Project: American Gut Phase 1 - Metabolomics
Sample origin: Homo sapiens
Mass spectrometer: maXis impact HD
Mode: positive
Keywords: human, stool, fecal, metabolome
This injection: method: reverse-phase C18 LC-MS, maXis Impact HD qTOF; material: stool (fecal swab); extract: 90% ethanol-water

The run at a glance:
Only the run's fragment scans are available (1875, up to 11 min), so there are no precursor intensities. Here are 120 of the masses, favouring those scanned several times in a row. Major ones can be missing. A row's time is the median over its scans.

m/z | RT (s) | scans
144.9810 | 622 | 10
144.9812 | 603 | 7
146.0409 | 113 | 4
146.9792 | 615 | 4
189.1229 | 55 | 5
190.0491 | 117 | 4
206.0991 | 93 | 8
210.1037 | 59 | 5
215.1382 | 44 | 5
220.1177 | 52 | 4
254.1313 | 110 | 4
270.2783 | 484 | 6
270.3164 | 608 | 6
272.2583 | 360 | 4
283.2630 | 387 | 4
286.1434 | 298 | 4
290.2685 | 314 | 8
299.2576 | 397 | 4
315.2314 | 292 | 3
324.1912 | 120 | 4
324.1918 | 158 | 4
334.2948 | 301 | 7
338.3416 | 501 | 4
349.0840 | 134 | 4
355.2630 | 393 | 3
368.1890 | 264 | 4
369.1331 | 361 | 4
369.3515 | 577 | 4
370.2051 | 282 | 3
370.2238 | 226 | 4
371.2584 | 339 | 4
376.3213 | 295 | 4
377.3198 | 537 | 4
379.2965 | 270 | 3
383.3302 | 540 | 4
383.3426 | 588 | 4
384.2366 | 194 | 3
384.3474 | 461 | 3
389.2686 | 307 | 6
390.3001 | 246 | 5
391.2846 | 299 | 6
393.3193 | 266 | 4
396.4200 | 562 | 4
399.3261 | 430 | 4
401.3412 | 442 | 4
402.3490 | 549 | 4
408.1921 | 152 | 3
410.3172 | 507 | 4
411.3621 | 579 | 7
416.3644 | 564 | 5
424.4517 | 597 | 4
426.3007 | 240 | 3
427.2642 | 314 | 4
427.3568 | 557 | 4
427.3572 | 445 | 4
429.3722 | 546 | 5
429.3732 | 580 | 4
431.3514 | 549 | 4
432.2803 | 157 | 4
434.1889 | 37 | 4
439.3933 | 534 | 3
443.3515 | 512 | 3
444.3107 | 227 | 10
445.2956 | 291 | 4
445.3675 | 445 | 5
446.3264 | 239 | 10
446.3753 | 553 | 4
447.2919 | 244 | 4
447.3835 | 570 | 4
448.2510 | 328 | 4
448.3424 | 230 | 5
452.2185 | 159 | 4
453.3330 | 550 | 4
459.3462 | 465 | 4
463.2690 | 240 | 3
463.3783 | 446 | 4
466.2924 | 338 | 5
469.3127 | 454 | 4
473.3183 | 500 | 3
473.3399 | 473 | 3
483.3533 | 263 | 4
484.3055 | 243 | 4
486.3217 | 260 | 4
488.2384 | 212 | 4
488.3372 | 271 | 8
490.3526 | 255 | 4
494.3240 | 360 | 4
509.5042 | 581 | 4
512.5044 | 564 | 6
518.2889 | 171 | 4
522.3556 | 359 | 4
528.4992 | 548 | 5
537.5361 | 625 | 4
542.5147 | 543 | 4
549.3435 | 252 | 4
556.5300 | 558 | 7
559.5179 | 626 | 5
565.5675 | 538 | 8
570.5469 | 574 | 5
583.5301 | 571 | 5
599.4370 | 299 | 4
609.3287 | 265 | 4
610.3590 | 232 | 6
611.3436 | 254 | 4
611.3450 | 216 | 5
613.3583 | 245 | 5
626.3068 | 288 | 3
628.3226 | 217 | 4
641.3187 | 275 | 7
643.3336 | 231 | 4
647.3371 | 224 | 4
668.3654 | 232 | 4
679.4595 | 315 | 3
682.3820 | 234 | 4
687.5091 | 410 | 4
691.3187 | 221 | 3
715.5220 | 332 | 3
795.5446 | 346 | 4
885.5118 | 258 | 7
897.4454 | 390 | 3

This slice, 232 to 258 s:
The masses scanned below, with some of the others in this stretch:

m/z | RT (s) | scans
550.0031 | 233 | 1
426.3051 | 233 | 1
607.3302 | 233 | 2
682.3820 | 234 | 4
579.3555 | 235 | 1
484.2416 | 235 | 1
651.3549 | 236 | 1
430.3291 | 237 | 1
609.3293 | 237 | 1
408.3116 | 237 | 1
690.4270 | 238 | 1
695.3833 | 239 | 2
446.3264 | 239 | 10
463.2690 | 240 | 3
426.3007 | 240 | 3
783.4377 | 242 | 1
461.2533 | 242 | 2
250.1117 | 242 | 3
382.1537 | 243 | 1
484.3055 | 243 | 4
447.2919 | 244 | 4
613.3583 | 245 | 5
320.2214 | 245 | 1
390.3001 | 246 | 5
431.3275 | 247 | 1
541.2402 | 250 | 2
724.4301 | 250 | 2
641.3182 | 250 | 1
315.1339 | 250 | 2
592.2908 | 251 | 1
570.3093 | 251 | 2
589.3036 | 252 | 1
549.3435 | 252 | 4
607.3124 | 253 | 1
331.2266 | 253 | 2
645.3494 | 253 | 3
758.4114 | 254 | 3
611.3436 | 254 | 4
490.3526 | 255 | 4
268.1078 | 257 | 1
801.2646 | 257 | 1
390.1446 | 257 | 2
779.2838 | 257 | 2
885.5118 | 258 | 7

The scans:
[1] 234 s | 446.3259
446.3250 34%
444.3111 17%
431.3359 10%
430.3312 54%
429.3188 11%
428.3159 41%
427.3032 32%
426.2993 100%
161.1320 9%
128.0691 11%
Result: The ion is C27H44NO4+. A better scan would help confirm this.

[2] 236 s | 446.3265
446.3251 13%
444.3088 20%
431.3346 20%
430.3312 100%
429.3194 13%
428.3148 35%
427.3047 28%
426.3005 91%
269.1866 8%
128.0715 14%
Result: The ion is C27H44NO4+. A better scan would help confirm this.

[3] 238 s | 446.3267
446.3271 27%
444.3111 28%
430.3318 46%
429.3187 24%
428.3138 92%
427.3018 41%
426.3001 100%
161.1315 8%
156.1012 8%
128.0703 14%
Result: The ion is C27H44NO4+.

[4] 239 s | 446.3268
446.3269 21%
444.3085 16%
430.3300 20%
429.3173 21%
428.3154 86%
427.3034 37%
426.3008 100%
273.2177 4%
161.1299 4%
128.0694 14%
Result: The ion is C27H44NO4+. A better scan would help confirm this.

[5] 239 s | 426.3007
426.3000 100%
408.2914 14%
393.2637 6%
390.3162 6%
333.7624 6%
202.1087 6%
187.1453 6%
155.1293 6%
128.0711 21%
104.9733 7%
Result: Ion formula probably C27H40NO3+. A better scan would help confirm this.

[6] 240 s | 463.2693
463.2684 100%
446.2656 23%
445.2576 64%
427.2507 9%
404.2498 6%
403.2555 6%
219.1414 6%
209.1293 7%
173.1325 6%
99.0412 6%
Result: Ion formula probably C26H39O7+.
Peak assignments: 173.1325 = C13H17+; 445.2576 = C26H37O6+; 446.2656 = C26H38O6+•; 463.2684 = C26H39O7+ precursor

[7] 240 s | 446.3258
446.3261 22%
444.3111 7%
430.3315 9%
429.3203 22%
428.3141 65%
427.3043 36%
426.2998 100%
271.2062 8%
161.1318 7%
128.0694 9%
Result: The ion is C27H44NO4+.
Peak assignments: 128.0694 = C6H10NO2+; 161.1318 = C12H17+; 428.3141 = C27H42NO3+; 446.3261 = C27H44NO4+ precursor

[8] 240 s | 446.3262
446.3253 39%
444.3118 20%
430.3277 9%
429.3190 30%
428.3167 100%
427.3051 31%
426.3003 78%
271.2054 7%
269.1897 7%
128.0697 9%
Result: The ion is C27H44NO4+. A better scan would help confirm this.

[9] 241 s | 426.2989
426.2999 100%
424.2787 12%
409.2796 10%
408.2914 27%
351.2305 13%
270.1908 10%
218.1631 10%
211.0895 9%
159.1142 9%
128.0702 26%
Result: Ion formula probably C27H40NO3+. A better scan would help confirm this.

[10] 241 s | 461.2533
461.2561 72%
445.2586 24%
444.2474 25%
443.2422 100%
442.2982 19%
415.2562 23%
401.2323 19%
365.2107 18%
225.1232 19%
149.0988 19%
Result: Losses from the precursor: H2O to 443.2422. No formula scored well. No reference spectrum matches.

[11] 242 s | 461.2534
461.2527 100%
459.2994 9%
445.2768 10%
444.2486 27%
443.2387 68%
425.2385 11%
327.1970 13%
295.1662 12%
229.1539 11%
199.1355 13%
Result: Ion formula probably C26H37O7+.

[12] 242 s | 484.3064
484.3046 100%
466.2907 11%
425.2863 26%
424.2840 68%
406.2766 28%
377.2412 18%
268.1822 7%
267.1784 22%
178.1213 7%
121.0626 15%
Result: Ion formula probably C29H42NO5+.

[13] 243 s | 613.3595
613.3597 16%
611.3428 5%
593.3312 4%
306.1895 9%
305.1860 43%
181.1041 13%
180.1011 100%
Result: Ion formula probably C33H49N4O7+.
Peak assignments: 180.1011 = C10H14NO2+; 305.1860 = C17H25N2O3+; 613.3597 = C33H49N4O7+ precursor

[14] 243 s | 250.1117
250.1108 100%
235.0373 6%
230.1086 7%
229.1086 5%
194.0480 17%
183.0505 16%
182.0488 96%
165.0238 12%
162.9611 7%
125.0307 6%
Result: Losses from the precursor: C4H8 to 194.0480, C5H8 to 182.0488. No formula scored well. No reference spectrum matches.

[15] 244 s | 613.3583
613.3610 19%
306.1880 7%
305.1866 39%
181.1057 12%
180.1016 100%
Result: Ion formula probably C33H49N4O7+.
Peak assignments: 180.1016 = C10H14NO2+; 305.1866 = C20H23N3+•; 613.3610 = C33H49N4O7+ precursor

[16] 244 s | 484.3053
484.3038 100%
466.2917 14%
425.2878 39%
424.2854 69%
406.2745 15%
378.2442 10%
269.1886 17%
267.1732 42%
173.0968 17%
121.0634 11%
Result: Ion formula probably C29H42NO5+.

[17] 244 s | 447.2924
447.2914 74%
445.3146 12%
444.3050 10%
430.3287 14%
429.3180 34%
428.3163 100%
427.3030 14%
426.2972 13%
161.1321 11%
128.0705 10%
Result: Ion formula probably C21H44NaO8+. This ion alone may not settle the call. Some main peaks are unassigned, so the spectrum may be mixed.

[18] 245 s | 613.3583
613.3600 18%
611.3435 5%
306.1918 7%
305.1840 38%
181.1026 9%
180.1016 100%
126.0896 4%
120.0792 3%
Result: Ion C33H49N4O7+, likely [M+H]+ of C33H48N4O7; structure open.
Peak assignments: 180.1016 = C10H14NO2+; 305.1840 = C17H25N2O3+; 613.3600 = C33H49N4O7+ precursor

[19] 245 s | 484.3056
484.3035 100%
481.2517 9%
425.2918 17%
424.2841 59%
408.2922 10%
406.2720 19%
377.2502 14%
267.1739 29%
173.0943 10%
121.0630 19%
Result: Ion formula probably C29H42NO5+.
Peak assignments: 173.0943 = C12H13O+; 267.1739 = C19H23O+; 406.2720 = C27H36NO2+; 424.2841 = C27H38NO3+; 425.2918 = C27H39NO3+•; 484.3035 = C29H42NO5+ precursor

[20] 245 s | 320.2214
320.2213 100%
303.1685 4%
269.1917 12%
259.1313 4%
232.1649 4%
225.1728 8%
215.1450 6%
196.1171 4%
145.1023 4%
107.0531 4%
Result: Ion formula probably C19H30NO3+.

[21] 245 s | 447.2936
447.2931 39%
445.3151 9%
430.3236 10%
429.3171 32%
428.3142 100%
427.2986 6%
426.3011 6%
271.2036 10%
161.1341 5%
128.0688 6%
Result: Ion formula probably C21H44NaO8+. This ion alone may not settle the call. Some main peaks are unassigned, so the spectrum may be mixed.

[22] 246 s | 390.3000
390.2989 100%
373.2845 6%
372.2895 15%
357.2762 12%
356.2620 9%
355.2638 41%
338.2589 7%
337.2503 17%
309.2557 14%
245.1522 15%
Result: The ion is C24H40NO3+.

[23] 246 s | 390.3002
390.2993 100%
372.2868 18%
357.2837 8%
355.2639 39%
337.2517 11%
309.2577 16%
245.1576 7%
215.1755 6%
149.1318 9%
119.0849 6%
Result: The ion is C24H40NO3+. A better scan would help confirm this.

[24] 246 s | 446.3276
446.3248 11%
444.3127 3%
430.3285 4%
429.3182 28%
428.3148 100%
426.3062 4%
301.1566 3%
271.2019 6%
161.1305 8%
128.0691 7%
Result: The ion is C27H44NO4+. A better scan would help confirm this.
Peak assignments: 128.0691 = C6H10NO2+; 428.3148 = C27H42NO3+; 446.3248 = C27H44NO4+ precursor

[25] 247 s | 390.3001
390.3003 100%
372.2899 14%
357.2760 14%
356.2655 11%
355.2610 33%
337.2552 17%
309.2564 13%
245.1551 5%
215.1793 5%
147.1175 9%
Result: The ion is C24H40NO3+. A better scan would help confirm this.

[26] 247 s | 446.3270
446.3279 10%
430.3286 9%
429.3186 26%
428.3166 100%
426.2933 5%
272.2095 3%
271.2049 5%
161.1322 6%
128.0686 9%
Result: The ion is C27H44NO4+. A better scan would help confirm this.

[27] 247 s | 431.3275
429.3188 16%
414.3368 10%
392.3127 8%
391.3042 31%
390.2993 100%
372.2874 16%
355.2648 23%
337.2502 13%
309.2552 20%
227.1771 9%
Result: No formula scored well. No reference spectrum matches.

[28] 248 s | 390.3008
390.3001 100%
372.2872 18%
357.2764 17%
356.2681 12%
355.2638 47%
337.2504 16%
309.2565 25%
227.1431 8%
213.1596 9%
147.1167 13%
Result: Ion C24H40NO3+, likely [M+H]+ of C24H39NO3; structure open.

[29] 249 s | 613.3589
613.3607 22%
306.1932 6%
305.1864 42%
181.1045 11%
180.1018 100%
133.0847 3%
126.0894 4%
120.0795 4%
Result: Ion formula probably C33H49N4O7+. Likely class: Tetrapyrroles and derivatives.
Peak assignments: 180.1018 = C10H14NO2+; 305.1864 = C20H23N3+•

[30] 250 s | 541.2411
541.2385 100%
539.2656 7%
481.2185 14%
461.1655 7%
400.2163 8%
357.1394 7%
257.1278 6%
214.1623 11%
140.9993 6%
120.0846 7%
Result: Ion formula probably C28H38NaO9+. A better scan would help confirm this.

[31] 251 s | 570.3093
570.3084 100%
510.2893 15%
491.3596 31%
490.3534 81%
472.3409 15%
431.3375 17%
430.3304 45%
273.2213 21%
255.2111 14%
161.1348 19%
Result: Ion C29H48NO8S+, likely [M+H]+ of C29H47NO8S; structure open.

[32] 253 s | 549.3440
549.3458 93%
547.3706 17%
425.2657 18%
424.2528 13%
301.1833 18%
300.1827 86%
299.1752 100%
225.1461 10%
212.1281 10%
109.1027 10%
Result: No formula scored well. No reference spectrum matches.

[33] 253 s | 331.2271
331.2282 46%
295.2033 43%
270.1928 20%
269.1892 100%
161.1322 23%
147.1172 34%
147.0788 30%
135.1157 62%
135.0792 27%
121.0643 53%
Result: The ion is C21H31O3+.
Peak assignments: 121.0643 = C8H9O+; 135.0792 = C9H11O+; 135.1157 = C10H15+; 147.0788 = C10H11O+; 161.1322 = C12H17+; 269.1892 = C19H25O+; 295.2033 = C21H27O+; 331.2282 = C21H31O3+ precursor

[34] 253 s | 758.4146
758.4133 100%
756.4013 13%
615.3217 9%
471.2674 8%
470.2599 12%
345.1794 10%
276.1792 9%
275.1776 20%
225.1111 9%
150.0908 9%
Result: Low-mass fragments fit 150.0908 C9H12NO+. No formula scored well. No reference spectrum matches.

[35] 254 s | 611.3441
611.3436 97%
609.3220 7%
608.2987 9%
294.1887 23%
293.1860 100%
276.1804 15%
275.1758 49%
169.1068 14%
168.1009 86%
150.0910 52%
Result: Ion C33H47N4O7+, likely [M+H]+ of C33H46N4O7; structure open. Likely class: Tetrapyrroles and derivatives. A better scan would help confirm this.
Peak assignments: 150.0910 = C9H12NO+; 168.1009 = C9H14NO2+; 293.1860 = C19H23N3+•; 611.3436 = C33H47N4O7+ precursor

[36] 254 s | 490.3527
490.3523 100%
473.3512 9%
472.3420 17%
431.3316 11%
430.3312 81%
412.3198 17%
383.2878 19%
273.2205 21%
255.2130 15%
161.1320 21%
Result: The ion is C29H48NO5+. A better scan would help confirm this.
Peak assignments: 161.1320 = C12H17+; 273.2205 = C19H29O+; 412.3198 = C27H42NO2+; 430.3312 = C27H44NO3+; 472.3420 = C29H46NO4+; 490.3523 = C29H48NO5+ precursor

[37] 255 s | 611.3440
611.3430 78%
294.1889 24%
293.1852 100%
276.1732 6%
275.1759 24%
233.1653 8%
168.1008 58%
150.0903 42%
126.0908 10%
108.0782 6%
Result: Ion C33H47N4O7+, likely [M+H]+ of C33H46N4O7; structure open. A better scan would help confirm this.
Peak assignments: 126.0908 = C7H12NO+; 150.0903 = C9H12NO+; 168.1008 = C9H14NO2+; 276.1732 = C20H22N+; 293.1852 = C16H25N2O3+; 611.3430 = C33H47N4O7+ precursor

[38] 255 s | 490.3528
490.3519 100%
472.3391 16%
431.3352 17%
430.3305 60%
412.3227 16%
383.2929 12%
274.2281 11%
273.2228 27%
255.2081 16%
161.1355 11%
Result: Ion C29H48NO5+, likely [M+H]+ of C29H47NO5; structure open. A better scan would help confirm this.
Ranked candidates for C29H47NO5 [M+H]+: CC(=O)OC1CC(CO)CNC12OC1CC3C4CCC5CC(O)CCC5(C)C4CCC3(C)C1C2C (in silico) 0.11; CC(=O)OC1CCC2(C)C(CCC3C2CCC2(C)C3CC3OC4(NCC(CO)CC4O)C(C)C32)C1 (in silico) 0.05; CC(=O)OC1CC2C3CCC4C(=O)C(O)CCC4(C)C3CCC2(C)C1C(C)C1NCC(C)CC1O 0.03; not listed 0.81
Peak assignments: 383.2929 = C26H39O2+; 430.3305 = C27H44NO3+; 472.3391 = C29H46NO4+; 490.3519 = C29H48NO5+ precursor

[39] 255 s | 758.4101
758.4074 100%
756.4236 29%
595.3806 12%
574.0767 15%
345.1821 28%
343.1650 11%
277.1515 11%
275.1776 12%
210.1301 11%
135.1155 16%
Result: Low-mass fragments fit 135.1155 C10H15+. No formula scored well. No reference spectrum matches.

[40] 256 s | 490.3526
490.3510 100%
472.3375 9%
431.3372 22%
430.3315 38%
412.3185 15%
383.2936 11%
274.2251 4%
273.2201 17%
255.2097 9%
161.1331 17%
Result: Ion C29H48NO5+, likely [M+H]+ of C29H47NO5; structure open.
Ranked candidates for C29H47NO5 [M+H]+: CC(=O)OC1CC(CO)CNC12OC1CC3C4CCC5CC(O)CCC5(C)C4CCC3(C)C1C2C (in silico) 0.15; CC(=O)OC1CCC2(C)C(CCC3C2CCC2(C)C3CC3OC4(NCC(CO)CC4O)C(C)C32)C1 (in silico) 0.03; not listed 0.82
Peak assignments: 255.2097 = C19H27+; 273.2201 = C19H29O+; 383.2936 = C26H39O2+; 412.3185 = C27H42NO2+; 430.3315 = C27H44NO3+; 431.3372 = C27H45NO3+•; 490.3510 = C29H48NO5+ precursor

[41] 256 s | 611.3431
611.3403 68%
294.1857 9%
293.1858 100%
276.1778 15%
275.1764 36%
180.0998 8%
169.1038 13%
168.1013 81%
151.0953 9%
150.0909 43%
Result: Ion C33H47N4O7+, likely [M+H]+ of C33H46N4O7; structure open.
Peak assignments: 150.0909 = C9H12NO+; 168.1013 = C9H14NO2+; 293.1858 = C16H25N2O3+; 611.3403 = C33H47N4O7+ precursor

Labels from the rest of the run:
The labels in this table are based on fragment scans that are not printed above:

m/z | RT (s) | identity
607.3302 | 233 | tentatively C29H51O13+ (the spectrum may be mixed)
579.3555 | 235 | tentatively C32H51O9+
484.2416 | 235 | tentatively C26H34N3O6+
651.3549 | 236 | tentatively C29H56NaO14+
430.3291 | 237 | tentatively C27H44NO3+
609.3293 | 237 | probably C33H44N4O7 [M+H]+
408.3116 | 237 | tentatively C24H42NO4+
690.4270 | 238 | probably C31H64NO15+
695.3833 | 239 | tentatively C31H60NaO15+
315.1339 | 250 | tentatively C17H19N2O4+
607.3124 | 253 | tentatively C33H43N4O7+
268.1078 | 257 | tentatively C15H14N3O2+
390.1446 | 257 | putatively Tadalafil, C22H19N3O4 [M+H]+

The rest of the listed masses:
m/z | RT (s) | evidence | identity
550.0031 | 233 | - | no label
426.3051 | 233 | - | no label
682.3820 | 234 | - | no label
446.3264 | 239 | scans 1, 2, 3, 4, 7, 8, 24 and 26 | probably C27H44NO4+
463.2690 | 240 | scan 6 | tentatively C26H39O7+
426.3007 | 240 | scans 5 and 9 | tentatively C27H40NO3+
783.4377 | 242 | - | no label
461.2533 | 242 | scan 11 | tentatively C26H37O7+
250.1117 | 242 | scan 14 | no label
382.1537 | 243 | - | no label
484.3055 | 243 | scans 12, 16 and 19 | tentatively C29H42NO5+
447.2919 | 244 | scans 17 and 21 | tentatively C21H44NaO8+ (the spectrum may be mixed)
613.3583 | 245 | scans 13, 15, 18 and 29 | probably C33H48N4O7 [M+H]+
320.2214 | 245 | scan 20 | tentatively C19H30NO3+
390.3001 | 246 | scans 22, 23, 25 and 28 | probably C24H39NO3 [M+H]+
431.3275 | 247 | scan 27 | no label
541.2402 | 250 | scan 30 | tentatively C28H38NaO9+
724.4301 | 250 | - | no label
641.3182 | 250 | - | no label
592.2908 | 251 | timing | probably [M+Na]+ of the molecule that gives 570.3093 (C29H47NO8S)
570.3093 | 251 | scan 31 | probably C29H47NO8S [M+H]+
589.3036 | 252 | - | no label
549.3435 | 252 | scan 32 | no label
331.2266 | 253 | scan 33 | C21H31O3+
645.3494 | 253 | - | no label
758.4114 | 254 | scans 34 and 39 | no label
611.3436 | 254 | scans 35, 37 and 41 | probably C33H46N4O7 [M+H]+
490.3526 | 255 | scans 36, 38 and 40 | probably C29H47NO5 [M+H]+
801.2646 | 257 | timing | probably [2M+Na]+ of the molecule that gives 390.1446 (putatively Tadalafil)
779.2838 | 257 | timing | probably [2M+H]+ of the molecule that gives 390.1446 (putatively Tadalafil)
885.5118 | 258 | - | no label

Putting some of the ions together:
- At 251 s, 2 masses probably come from one molecule, C29H47NO8S: 570.3093 [M+H]+ and 592.2908 [M+Na]+.
- At 257 s, 3 masses probably come from one molecule, putatively Tadalafil (C22H19N3O4): 390.1446 [M+H]+, 779.2838 [2M+H]+ and 801.2646 [2M+Na]+.